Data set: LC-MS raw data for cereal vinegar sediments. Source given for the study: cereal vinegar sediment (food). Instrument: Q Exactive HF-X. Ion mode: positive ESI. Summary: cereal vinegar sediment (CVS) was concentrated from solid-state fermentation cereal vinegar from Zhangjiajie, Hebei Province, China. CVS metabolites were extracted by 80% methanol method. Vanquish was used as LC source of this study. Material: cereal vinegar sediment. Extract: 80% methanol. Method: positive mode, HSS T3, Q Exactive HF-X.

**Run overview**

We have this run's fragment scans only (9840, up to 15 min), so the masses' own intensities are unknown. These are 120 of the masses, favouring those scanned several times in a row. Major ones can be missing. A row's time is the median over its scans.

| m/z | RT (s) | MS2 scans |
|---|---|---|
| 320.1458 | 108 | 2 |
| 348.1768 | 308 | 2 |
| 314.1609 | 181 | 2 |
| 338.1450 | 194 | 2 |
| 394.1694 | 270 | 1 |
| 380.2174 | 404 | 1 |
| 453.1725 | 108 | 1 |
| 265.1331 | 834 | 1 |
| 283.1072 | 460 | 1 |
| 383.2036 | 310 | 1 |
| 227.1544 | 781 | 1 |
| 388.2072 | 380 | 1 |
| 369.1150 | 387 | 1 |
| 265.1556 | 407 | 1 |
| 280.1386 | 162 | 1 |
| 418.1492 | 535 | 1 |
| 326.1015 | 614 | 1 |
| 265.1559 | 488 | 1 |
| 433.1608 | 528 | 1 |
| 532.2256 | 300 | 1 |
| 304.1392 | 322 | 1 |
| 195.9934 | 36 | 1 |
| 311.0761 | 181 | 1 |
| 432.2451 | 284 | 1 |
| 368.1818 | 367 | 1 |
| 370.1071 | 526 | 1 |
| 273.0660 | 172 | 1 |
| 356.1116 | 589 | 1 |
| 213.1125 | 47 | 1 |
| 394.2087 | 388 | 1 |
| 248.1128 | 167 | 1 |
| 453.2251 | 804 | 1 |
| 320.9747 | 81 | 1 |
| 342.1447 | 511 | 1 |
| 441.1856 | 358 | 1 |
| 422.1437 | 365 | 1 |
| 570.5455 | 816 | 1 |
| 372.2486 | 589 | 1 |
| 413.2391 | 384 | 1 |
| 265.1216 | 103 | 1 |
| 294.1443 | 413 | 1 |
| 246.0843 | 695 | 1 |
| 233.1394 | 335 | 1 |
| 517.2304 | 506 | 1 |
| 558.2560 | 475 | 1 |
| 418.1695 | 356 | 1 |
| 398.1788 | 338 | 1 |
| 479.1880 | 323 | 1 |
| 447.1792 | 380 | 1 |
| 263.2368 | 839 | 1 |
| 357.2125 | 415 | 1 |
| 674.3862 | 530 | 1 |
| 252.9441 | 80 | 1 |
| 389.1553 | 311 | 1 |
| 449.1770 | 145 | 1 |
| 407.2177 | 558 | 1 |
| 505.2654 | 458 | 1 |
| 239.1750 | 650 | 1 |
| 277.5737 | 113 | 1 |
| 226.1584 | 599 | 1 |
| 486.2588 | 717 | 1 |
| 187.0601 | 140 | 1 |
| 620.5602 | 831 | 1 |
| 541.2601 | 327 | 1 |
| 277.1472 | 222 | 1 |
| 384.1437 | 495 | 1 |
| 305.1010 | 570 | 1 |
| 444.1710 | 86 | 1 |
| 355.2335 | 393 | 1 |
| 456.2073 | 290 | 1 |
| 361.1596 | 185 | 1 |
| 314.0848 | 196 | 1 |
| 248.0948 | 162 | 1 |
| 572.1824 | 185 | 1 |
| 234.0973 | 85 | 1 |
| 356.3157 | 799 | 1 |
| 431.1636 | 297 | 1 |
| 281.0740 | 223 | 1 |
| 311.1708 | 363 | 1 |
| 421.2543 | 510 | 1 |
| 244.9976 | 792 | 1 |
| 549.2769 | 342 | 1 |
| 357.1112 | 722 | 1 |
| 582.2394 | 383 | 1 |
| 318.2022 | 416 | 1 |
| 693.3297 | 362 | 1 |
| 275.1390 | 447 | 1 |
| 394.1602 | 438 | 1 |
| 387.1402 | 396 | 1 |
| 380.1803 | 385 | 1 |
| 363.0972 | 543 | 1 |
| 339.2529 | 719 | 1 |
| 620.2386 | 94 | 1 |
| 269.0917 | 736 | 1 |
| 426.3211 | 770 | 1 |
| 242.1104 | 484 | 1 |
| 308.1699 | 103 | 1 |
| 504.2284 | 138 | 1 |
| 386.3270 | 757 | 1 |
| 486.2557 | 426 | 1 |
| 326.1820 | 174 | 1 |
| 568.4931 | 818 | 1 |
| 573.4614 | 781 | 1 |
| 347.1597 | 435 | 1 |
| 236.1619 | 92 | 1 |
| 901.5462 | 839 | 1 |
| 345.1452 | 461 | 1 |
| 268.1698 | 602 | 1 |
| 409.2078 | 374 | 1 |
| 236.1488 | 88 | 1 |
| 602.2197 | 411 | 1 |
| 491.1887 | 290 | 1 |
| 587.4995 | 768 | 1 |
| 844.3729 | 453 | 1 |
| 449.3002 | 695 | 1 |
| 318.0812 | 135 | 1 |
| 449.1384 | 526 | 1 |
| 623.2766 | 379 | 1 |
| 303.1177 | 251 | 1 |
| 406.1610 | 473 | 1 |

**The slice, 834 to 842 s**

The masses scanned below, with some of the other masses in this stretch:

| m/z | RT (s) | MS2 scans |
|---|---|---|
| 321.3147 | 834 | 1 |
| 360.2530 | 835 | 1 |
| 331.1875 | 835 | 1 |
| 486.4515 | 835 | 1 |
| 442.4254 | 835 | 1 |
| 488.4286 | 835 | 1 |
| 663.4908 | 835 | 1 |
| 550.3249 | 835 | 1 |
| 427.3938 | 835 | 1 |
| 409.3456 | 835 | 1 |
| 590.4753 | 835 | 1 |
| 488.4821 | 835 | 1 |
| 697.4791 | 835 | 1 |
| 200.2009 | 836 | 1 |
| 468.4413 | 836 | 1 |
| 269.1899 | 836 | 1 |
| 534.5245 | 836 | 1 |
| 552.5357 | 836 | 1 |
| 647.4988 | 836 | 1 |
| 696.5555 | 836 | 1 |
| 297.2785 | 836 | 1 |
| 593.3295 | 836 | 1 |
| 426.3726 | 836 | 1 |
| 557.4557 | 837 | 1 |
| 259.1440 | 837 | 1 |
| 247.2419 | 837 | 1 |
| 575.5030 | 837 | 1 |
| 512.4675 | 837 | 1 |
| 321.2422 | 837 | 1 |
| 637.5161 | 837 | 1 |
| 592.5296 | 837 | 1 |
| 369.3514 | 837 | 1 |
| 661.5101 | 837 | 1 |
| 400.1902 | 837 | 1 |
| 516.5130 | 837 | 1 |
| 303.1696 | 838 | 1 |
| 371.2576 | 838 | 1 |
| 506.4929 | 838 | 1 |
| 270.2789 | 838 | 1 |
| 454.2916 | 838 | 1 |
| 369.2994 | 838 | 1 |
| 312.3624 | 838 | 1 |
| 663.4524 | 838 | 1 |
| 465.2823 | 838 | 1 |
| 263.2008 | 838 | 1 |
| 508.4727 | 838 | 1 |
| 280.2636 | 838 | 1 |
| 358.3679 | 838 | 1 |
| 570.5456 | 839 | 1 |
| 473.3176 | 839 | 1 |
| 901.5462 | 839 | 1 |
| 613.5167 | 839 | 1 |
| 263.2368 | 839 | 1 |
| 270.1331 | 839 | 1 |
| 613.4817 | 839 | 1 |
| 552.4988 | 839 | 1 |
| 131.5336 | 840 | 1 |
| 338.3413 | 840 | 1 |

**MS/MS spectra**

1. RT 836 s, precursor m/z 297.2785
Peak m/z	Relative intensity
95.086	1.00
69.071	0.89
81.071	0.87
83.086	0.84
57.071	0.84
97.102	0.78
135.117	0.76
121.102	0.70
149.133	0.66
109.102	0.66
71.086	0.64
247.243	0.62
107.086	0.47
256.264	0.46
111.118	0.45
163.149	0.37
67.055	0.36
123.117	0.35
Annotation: Tentatively the lipid FA 18:1 methyl ester (C19H36O2, [M+H]+). Confidence 0.63.
Peak assignments:
- 57.071 = C4H9+
- 67.055 = C5H7+
- 69.071 = C5H9+
- 71.086 = C5H11+
- 81.071 = C6H9+
- 83.086 = C6H11+
- 95.086 = C7H11+
- 97.102 = C7H13+
- 107.086 = C8H11+
- 109.102 = C8H13+ loss of C11H24O2
- 111.118 = C8H15+ loss of C11H22O2
- 121.102 = C9H13+
- 123.117 = C9H15+ loss of C10H22O2
- 135.117 = C10H15+
- 149.133 = C11H17+
- 163.149 = C12H19+
- 247.243 = C18H31+

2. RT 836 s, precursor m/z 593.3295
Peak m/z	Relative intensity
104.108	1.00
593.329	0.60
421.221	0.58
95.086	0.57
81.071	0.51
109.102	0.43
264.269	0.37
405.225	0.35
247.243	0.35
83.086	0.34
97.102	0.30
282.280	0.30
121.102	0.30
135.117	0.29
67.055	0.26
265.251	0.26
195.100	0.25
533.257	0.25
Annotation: Low-mass fragments fit 135.117 C10H15+, 121.102 C9H13+, 109.102 C8H13+, 104.108 C5H14NO+, 97.102 C7H13+, 95.086 C7H11+, 83.086 C6H11+, 81.071 C6H9+, 67.055 C5H7+. No confident formula. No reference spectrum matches.

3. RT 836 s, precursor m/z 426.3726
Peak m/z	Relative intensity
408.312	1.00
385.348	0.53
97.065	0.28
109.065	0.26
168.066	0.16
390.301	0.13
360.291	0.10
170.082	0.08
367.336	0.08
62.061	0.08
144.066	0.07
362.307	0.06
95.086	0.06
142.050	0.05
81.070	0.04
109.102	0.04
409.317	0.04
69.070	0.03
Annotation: Best ion formula, uncertain: C29H48NO+. This ion alone may not settle the call. Much of the strong signal is not assigned to this ion.

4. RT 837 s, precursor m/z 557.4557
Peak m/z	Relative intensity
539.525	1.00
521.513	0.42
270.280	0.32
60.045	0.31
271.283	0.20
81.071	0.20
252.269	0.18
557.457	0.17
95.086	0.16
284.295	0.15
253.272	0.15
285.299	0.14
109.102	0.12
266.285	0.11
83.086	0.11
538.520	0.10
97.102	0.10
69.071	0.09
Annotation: Best ion formula, uncertain: C34H62NaO4+. This ion alone may not settle the call. Much of the strong signal is not assigned to this ion.

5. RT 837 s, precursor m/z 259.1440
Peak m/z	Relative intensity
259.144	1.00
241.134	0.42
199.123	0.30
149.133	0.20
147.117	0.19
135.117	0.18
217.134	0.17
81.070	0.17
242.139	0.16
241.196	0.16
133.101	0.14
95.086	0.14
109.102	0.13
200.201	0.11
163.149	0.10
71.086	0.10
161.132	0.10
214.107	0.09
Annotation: Mass differences fit H2O to 241.134, C2H2O to 217.134, C2H4O2 to 199.123. Low-mass fragments fit 163.149 C12H19+, 147.117 C11H15+, 135.117 C10H15+, 133.101 C10H13+, 109.102 C8H13+, 95.086 C7H11+, 81.070 C6H9+, 71.086 C5H11+. No confident formula. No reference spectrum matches.

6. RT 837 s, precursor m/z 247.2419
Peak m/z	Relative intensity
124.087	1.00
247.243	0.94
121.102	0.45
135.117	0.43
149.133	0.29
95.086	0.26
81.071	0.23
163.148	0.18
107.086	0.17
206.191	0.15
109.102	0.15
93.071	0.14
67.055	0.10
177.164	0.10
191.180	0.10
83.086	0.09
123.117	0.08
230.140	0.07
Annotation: Composition C18H31+; not identified further. Confidence 1.00.
Ranked candidates:
- octadeca-7,9,12-trien-6-ol, CCCCCC=CCC=CC=CC(O)CCCCC as [M+H-H2O]+ (0.16)
- octadeca-9,12,15-trien-8-ol, CCC=CCC=CCC=CC(O)CCCCCCC as [M+H-H2O]+ (0.08)
- octadeca-3,6,9,12-tetraene, CCC=CCC=CCC=CCC=CCCCCC as [M+H]+ (0.06)
- none of these (0.70)
Peak assignments:
- 67.055 = C5H7+ loss of C13H24
- 81.071 = C6H9+ loss of C12H22
- 83.086 = C6H11+ loss of C12H20
- 93.071 = C7H9+ loss of C11H22
- 95.086 = C7H11+ loss of C11H20
- 107.086 = C8H11+ loss of C10H20
- 109.102 = C8H13+ loss of C10H18
- 121.102 = C9H13+ loss of C9H18
- 123.117 = C9H15+ loss of C9H16
- 135.117 = C10H15+ loss of C8H16
- 149.133 = C11H17+ loss of C7H14
- 163.148 = C12H19+ loss of C6H12
- 177.164 = C13H21+ loss of C5H10
- 191.180 = C14H23+ loss of C4H8
- 247.243 = C18H31+ precursor

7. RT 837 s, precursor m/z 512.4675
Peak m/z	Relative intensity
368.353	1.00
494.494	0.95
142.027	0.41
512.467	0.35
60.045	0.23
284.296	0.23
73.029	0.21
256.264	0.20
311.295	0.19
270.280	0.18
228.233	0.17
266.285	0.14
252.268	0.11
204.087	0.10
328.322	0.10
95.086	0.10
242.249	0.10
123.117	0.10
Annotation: Best ion formula, uncertain: C31H62NO4+. Confidence 0.53.
Peak assignments:
- 60.045 = C2H6NO+
- 73.029 = C3H5O2+
- 95.086 = C7H11+
- 123.117 = C9H15+
- 228.233 = C14H30NO+
- 242.249 = C15H32NO+
- 256.264 = C16H34NO+
- 266.285 = C18H36N+
- 270.280 = C17H36NO+
- 284.296 = C18H38NO+
- 311.295 = C20H39O2+
- 328.322 = C20H42NO2+ loss of C11H20O2
- 368.353 = C23H46NO2+ loss of C8H16O2
- 512.467 = C31H62NO4+ precursor

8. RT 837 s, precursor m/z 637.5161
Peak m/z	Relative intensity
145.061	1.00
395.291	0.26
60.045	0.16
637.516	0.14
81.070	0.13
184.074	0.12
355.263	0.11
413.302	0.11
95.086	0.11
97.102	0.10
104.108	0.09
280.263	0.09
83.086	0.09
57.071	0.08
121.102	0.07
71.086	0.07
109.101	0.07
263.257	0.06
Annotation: Low-mass fragments fit 145.061 C5H9N2O3+, 121.102 C9H13+, 109.101 C8H13+, 104.108 C5H14NO+, 97.102 C7H13+, 95.086 C7H11+, 83.086 C6H11+, 81.070 C6H9+, 71.086 C5H11+, 60.045 C2H6NO+, 57.071 C4H9+. Ranked ion formulas (unconfirmed): C37H69N2O6+, score 0.12. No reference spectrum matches.

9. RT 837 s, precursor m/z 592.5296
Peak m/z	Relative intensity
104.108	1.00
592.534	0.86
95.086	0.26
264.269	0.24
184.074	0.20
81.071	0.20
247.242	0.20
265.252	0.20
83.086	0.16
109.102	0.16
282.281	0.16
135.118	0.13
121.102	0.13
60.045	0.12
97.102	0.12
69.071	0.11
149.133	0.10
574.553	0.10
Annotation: Best ion formula, uncertain: C37H70NO4+. This ion alone may not settle the call. Confidence 0.58.
Peak assignments:
- 69.071 = C5H9+
- 81.071 = C6H9+
- 83.086 = C6H11+
- 95.086 = C7H11+
- 97.102 = C7H13+
- 109.102 = C8H13+
- 121.102 = C9H13+
- 135.118 = C10H15+
- 149.133 = C11H17+
- 264.269 = C18H34N+
- 282.281 = C18H36NO+
- 592.534 = C37H70NO4+ precursor

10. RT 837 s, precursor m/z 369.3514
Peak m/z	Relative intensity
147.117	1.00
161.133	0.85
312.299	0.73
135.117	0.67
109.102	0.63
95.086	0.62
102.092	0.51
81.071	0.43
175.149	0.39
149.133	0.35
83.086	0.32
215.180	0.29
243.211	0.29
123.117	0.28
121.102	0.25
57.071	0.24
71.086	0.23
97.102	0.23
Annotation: Low-mass fragments fit 161.133 C12H17+, 149.133 C11H17+, 147.117 C11H15+, 135.117 C10H15+, 123.117 C9H15+, 121.102 C9H13+, 109.102 C8H13+, 102.092 C5H12NO+, 97.102 C7H13+, 95.086 C7H11+, 83.086 C6H11+, 81.071 C6H9+, 71.086 C5H11+, 57.071 C4H9+. No confident formula. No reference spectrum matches.

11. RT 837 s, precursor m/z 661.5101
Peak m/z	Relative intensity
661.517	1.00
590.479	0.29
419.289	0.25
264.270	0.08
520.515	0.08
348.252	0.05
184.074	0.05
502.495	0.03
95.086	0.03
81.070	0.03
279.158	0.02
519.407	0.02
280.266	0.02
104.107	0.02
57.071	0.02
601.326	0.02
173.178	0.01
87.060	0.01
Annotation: Low-mass fragments fit 104.107 C5H14NO+, 95.086 C7H11+, 81.070 C6H9+. No confident formula. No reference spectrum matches.

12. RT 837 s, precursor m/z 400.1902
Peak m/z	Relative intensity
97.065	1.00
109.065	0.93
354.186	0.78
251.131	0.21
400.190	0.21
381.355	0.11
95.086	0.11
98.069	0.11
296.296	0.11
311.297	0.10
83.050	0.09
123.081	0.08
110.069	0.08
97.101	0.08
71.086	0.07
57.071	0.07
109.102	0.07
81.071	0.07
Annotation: Mass differences fit CH2O2 to 354.186. Ranked ion formulas (unconfirmed): C26H26NO3+, score 0.82; C18H30N3O5S+, score 0.18. If C26H26NO3+: peaks explained: 354.186 C25H24NO+, 123.081 C8H11O+, 109.102 C8H13+, 109.065 C7H9O+, 97.101 C7H13+, 97.065 C6H9O+, 95.086 C7H11+, 83.050 C5H7O+, 81.071 C6H9+, 71.086 C5H11+, 57.071 C4H9+. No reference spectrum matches.

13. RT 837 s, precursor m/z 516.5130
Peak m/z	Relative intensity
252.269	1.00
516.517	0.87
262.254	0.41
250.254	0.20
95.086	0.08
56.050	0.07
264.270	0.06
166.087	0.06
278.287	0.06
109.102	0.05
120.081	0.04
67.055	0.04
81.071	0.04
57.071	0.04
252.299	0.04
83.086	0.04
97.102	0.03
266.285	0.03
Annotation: Likely the lipid Cer 35:1;O2 (C35H69NO3, [M+H-2H2O]+). Confidence 0.74.
Peak assignments:
- 56.050 = C3H6N+
- 57.071 = C4H9+
- 67.055 = C5H7+
- 81.071 = C6H9+
- 95.086 = C7H11+
- 109.102 = C8H13+
- 120.081 = C8H10N+
- 250.254 = C17H32N+
- 252.269 = C17H34N+
- 262.254 = C18H32N+
- 264.270 = C18H34N+
- 516.517 = C35H66NO+ precursor

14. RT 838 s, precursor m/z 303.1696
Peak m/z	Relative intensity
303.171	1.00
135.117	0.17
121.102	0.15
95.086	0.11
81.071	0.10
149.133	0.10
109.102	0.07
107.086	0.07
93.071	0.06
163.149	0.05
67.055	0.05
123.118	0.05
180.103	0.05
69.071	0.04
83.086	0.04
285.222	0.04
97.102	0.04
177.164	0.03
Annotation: Best ion formula, uncertain: C17H23N2O3+. This spectrum alone may not be enough to confirm it. Confidence 0.58.
Ranked candidates for C17H22N2O3 [M+H]+:
- CCC1=C(C)C(=O)NC1=Cc1[nH]c(C)c(CCC(=O)O)c1C (0.08)
- C=CC1=C(C)C(Cc2[nH]cc(CCC(=O)OC)c2C)NC1=O (0.03)
- none of these (0.89)
Peak assignments:
- 67.055 = C5H7+
- 69.071 = C5H9+
- 81.071 = C6H9+
- 83.086 = C6H11+
- 93.071 = C7H9+
- 95.086 = C7H11+
- 97.102 = C7H13+
- 107.086 = C8H11+ loss of C9H12N2O3
- 109.102 = C8H13+ loss of C9H10N2O3
- 121.102 = C9H13+ loss of C8H10N2O3
- 123.118 = C9H15+ loss of C8H8N2O3
- 135.117 = C10H15+ loss of C7H8N2O3
- 149.133 = C11H17+ loss of C6H6N2O3
- 163.149 = C12H19+ loss of C5H4N2O3
- 177.164 = C13H21+ loss of C4H2N2O3
- 180.103 = C10H14NO2+ loss of C7H9NO
- 303.171 = C17H23N2O3+ precursor

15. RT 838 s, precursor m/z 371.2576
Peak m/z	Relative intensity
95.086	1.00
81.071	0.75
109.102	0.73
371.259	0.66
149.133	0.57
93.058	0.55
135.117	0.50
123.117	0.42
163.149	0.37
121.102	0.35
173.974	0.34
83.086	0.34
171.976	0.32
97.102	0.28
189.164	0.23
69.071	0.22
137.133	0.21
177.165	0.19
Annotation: Best ion formula, uncertain: C24H35O3+. Confidence 0.84.
Peak assignments:
- 69.071 = C5H9+
- 81.071 = C6H9+
- 83.086 = C6H11+
- 95.086 = C7H11+
- 97.102 = C7H13+
- 109.102 = C8H13+
- 121.102 = C9H13+
- 123.117 = C9H15+
- 135.117 = C10H15+
- 137.133 = C10H17+
- 149.133 = C11H17+
- 163.149 = C12H19+
- 177.165 = C13H21+ loss of C11H14O3
- 189.164 = C14H21+ loss of C10H14O3
- 371.259 = C24H35O3+ precursor

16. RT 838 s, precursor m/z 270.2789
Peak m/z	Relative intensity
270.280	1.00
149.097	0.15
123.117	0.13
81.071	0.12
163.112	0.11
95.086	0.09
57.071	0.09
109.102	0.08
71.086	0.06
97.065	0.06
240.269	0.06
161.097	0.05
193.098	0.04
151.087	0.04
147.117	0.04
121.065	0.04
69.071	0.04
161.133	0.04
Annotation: Best ion formula, uncertain: C17H36NO+. Confidence 0.81.
Peak assignments:
- 57.071 = C4H9+
- 69.071 = C5H9+
- 71.086 = C5H11+ loss of C12H25NO
- 81.071 = C6H9+
- 95.086 = C7H11+
- 97.065 = C6H9O+
- 109.102 = C8H13+
- 123.117 = C9H15+
- 240.269 = C16H34N+ loss of CH2O
- 270.280 = C17H36NO+ precursor

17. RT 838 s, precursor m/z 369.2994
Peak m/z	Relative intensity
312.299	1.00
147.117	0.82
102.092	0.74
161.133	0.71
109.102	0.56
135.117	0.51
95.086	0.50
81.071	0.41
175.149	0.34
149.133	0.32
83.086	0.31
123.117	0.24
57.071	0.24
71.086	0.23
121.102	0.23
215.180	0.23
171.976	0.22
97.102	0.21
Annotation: Low-mass fragments fit 161.133 C12H17+, 149.133 C11H17+, 147.117 C11H15+, 135.117 C10H15+, 123.117 C9H15+, 121.102 C9H13+, 109.102 C8H13+, 102.092 C5H12NO+, 97.102 C7H13+, 95.086 C7H11+, 83.086 C6H11+, 81.071 C6H9+, 71.086 C5H11+. No confident formula. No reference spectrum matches.

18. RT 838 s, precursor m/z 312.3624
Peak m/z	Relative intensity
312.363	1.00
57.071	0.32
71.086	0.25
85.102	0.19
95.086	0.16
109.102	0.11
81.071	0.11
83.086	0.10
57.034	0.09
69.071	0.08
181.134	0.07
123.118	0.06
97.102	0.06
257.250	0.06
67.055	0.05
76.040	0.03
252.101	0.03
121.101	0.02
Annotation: Best ion formula, uncertain: C21H46N+. Confidence 0.76.
Peak assignments:
- 57.071 = C4H9+
- 69.071 = C5H9+
- 71.086 = C5H11+
- 83.086 = C6H11+
- 85.102 = C6H13+
- 97.102 = C7H13+
- 312.363 = C21H46N+ precursor

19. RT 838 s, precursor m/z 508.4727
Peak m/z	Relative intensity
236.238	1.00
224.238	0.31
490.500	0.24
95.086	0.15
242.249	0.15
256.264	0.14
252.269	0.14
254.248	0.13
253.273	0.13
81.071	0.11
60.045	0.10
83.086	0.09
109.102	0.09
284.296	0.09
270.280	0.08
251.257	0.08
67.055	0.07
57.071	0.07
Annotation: Likely the lipid Cer 32:2;O2 (C32H61NO3, [M+H]+). Confidence 0.87.
Peak assignments:
- 57.071 = C4H9+
- 60.045 = C2H6NO+
- 67.055 = C5H7+
- 81.071 = C6H9+
- 83.086 = C6H11+
- 95.086 = C7H11+
- 109.102 = C8H13+
- 224.238 = C15H30N+
- 236.238 = C16H30N+
- 242.249 = C15H32NO+
- 252.269 = C17H34N+
- 254.248 = C16H32NO+
- 256.264 = C16H34NO+
- 270.280 = C17H36NO+
- 284.296 = C18H38NO+

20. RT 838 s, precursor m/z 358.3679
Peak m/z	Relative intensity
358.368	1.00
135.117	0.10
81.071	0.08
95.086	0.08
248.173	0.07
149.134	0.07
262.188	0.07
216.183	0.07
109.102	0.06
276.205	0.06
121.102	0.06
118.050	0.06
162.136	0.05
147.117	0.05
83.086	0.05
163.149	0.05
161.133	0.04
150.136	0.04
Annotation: Best ion formula, uncertain: C22H48NO2+.

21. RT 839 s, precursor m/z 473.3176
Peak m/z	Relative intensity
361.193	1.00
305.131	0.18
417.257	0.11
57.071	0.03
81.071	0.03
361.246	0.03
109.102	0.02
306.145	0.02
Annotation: Likely formula C29H45O3P ([M+H]+, ion C29H46O3P+). Confidence 0.90. Class: Benzene and substituted derivatives.
Ranked candidates for C29H45O3P [M+H]+:
- CC(C)(C)c1ccc(OP(C)(=O)Oc2ccc(C(C)(C)C)cc2C(C)(C)C)c(C(C)(C)C)c1 (0.25)
- bis(2,4-ditert-butylphenyl) methyl phosphite, COP(Oc1ccc(C(C)(C)C)cc1C(C)(C)C)Oc1ccc(C(C)(C)C)cc1C(C)(C)C (0.14)
- Cc1cc(C(C)(C)C)c(OP(O)Oc2ccc(C(C)(C)C)cc2C(C)(C)C)c(C(C)(C)C)c1 (0.11)
- none of these (0.50)
Peak assignments:
- 305.131 = C17H22O3P+ loss of C12H24
- 361.193 = C21H30O3P+ loss of C8H16
- 417.257 = C25H38O3P+ loss of C4H8

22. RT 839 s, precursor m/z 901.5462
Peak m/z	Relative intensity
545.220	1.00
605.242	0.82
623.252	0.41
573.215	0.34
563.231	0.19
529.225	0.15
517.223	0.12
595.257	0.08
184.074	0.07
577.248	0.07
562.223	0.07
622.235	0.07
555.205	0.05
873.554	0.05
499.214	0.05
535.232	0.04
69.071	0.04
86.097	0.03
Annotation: Likely formula C55H72N4O7 ([M+H]+, ion C55H73N4O7+). Confidence 0.83. Class: Tetrapyrroles and derivatives.
Peak assignments:
- 517.223 = C31H33O7+
- 545.220 = C33H29N4O4+
- 563.231 = C33H31N4O5+
- 573.215 = C34H29N4O5+
- 577.248 = C34H33N4O5+
- 595.257 = C34H35N4O6+
- 605.242 = C35H33N4O6+
- 623.252 = C35H35N4O7+
- 873.554 = C54H73N4O6+ loss of CO

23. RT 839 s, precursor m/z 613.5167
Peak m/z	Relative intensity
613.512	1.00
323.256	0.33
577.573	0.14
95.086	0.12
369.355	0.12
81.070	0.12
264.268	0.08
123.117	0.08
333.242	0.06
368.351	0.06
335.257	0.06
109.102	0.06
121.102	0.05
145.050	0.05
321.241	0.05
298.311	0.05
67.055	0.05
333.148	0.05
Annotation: Low-mass fragments fit 123.117 C9H15+, 121.102 C9H13+, 109.102 C8H13+, 95.086 C7H11+, 81.070 C6H9+, 67.055 C5H7+. No confident formula. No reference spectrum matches.

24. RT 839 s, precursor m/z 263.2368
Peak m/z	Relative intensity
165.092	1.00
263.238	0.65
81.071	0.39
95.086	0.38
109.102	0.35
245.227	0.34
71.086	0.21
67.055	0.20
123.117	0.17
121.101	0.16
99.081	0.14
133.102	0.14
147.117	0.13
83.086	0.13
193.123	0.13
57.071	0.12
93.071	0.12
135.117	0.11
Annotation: Composition C18H31O+; not identified further. May be an in-source fragment. Confidence 1.00.
Peak assignments:
- 57.071 = C4H9+
- 67.055 = C5H7+ loss of C13H24O
- 71.086 = C5H11+ loss of C13H20O
- 81.071 = C6H9+ loss of C12H22O
- 83.086 = C6H11+ loss of C12H20O
- 93.071 = C7H9+ loss of C11H22O
- 95.086 = C7H11+ loss of C11H20O
- 99.081 = C6H11O+ loss of C12H20
- 109.102 = C8H13+ loss of C10H18O
- 121.101 = C9H13+ loss of C9H18O
- 123.117 = C9H15+ loss of C9H16O
- 133.102 = C10H13+ loss of C8H18O
- 135.117 = C10H15+ loss of C8H16O
- 147.117 = C11H15+ loss of C7H16O
- 245.227 = C18H29+ loss of H2O
- 263.238 = C18H31O+ precursor

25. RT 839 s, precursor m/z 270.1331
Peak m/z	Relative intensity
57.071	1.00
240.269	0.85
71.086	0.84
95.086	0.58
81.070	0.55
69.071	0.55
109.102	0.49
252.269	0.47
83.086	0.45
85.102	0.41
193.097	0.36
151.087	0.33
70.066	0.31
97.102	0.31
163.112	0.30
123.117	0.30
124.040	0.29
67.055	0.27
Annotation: Best ion formula, uncertain: C13H20NO5+. Confidence 0.63.
Peak assignments:
- 57.071 = C4H9+
- 67.055 = C5H7+
- 69.071 = C5H9+
- 70.066 = C4H8N+
- 71.086 = C5H11+ loss of C8H9NO5
- 81.070 = C6H9+ loss of C7H11NO5
- 83.086 = C6H11+ loss of C7H9NO5
- 85.102 = C6H13+ loss of C7H7NO5
- 95.086 = C7H11+ loss of C6H9NO5
- 97.102 = C7H13+ loss of C6H7NO5
- 109.102 = C8H13+ loss of C5H7NO5
- 123.117 = C9H15+ loss of C4H5NO5
- 124.040 = C6H6NO2+ loss of C7H14O3
- 163.112 = C11H15O+ loss of C2H5NO4

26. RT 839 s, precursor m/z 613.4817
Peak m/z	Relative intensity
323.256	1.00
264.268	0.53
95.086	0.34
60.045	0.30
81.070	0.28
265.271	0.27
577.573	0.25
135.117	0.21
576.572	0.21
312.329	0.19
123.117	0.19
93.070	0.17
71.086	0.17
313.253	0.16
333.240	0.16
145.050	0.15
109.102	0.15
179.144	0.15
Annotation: Best ion formula, uncertain: C39H65O5+.

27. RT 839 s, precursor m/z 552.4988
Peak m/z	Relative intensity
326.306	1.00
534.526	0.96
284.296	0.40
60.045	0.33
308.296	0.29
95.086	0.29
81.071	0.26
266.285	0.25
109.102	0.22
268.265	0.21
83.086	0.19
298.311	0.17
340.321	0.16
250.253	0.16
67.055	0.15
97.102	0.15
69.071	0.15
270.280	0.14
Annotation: Best ion formula, uncertain: C34H66NO4+. Confidence 0.84.
Peak assignments:
- 60.045 = C2H6NO+
- 67.055 = C5H7+
- 69.071 = C5H9+
- 81.071 = C6H9+
- 83.086 = C6H11+
- 95.086 = C7H11+
- 97.102 = C7H13+
- 109.102 = C8H13+
- 266.285 = C18H36N+
- 268.265 = C17H34NO+
- 270.280 = C17H36NO+
- 284.296 = C18H38NO+
- 298.311 = C19H40NO+
- 308.296 = C20H38NO+
- 326.306 = C20H40NO2+

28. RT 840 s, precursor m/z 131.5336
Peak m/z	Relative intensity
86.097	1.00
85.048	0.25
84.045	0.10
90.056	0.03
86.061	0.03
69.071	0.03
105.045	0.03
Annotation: No confident formula. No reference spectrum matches.

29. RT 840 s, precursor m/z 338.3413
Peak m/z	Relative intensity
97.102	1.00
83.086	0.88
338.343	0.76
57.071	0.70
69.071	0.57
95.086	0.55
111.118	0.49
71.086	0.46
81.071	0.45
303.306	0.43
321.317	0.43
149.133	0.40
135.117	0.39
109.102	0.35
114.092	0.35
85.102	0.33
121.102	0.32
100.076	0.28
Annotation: Likely formula C22H43NO ([M+H]+, ion C22H44NO+). Confidence 0.96. Class: Fatty Acyls.
Peak assignments:
- 57.071 = C4H9+
- 69.071 = C5H9+
- 71.086 = C5H11+
- 81.071 = C6H9+
- 83.086 = C6H11+
- 85.102 = C6H13+
- 95.086 = C7H11+
- 97.102 = C7H13+
- 100.076 = C5H10NO+
- 109.102 = C8H13+
- 111.118 = C8H15+
- 114.092 = C6H12NO+
- 121.102 = C9H13+
- 135.117 = C10H15+
- 149.133 = C11H17+
- 303.306 = C22H39+ loss of H2O + NH3
- 321.317 = C22H41O+ loss of NH3
- 338.343 = C22H44NO+ precursor

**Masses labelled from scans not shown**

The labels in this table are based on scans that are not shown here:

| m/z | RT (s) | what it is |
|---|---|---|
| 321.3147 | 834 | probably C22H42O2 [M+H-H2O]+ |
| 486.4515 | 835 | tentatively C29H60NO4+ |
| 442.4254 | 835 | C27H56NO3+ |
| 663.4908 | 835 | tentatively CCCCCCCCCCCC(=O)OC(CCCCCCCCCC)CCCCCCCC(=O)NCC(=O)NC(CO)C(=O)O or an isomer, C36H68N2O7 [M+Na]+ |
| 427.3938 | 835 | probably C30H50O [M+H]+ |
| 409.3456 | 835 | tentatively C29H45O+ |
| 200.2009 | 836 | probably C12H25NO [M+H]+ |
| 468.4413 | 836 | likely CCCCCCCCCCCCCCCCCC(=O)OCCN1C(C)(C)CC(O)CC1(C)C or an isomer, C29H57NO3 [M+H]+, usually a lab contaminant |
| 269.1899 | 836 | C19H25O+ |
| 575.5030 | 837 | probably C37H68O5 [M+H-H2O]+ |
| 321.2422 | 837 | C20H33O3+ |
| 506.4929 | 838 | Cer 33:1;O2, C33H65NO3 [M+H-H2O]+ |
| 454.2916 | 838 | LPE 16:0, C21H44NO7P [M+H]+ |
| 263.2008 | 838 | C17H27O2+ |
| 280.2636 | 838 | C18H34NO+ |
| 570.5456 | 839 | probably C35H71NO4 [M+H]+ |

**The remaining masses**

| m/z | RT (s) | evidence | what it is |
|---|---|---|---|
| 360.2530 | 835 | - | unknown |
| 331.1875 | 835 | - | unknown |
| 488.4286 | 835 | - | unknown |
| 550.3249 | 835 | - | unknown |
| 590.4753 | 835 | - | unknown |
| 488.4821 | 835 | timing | probably [M+H-2H2O]+ of the molecule that gives 506.4929 (Cer 33:1;O2) |
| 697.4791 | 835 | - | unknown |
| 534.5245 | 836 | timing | probably [M+H-H2O]+ of the molecule that gives 516.5130 (likely Cer 35:1;O2) |
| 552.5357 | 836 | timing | probably [M+H]+ of the molecule that gives 516.5130 (likely Cer 35:1;O2) |
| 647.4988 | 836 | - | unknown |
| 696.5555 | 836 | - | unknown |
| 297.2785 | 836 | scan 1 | tentatively FA 18:1 methyl ester, C19H36O2 [M+H]+ |
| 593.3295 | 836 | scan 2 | unknown |
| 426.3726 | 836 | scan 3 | tentatively C29H48NO+ (the spectrum may be mixed) |
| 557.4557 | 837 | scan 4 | tentatively C34H62NaO4+ (the spectrum may be mixed) |
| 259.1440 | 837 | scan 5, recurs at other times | unknown (perhaps background, or a peak's tail) |
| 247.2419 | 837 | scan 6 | C18H31+ |
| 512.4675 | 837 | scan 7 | tentatively C31H62NO4+ |
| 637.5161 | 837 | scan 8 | unknown |
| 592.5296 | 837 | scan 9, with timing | tentatively C37H70NO4+, though it may just be [M+Na]+ of the molecule that gives 570.5456 (C35H71NO4) |
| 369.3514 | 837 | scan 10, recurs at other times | unknown (perhaps background, or a peak's tail) |
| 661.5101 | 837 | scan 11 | unknown |
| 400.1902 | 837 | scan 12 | unknown |
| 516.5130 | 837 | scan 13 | likely Cer 35:1;O2, C35H69NO3 [M+H-2H2O]+ |
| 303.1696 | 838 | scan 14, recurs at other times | tentatively C17H23N2O3+ (perhaps background, or a peak's tail) |
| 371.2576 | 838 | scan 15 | tentatively C24H35O3+ |
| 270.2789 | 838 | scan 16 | tentatively C17H36NO+ |
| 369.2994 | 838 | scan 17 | unknown |
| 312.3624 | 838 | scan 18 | tentatively C21H46N+ |
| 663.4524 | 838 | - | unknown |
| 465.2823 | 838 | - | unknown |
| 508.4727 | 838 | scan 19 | likely Cer 32:2;O2, C32H61NO3 [M+H]+ |
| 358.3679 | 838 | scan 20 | tentatively C22H48NO2+ |
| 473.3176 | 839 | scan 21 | probably C29H45O3P [M+H]+ |
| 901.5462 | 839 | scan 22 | probably C55H72N4O7 [M+H]+ |
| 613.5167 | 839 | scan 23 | unknown |
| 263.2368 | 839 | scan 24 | C18H31O+ |
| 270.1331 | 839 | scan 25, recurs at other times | tentatively C13H20NO5+ (perhaps background, or a peak's tail) |
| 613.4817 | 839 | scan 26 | tentatively C39H65O5+ |
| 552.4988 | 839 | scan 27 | tentatively C34H66NO4+ |
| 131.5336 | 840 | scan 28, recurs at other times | unknown (perhaps background, or a peak's tail) |
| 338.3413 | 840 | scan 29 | probably C22H43NO [M+H]+ |

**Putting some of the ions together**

- At 837 s, 3 masses probably come from one molecule, likely Cer 35:1;O2 (C35H69NO3): 516.5130 [M+H-2H2O]+, 552.5357 [M+H]+ and 534.5245 [M+H-H2O]+.
- At 838 s, 2 masses probably come from one molecule, Cer 33:1;O2 (C33H65NO3): 506.4929 [M+H-H2O]+ and 488.4821 [M+H-2H2O]+.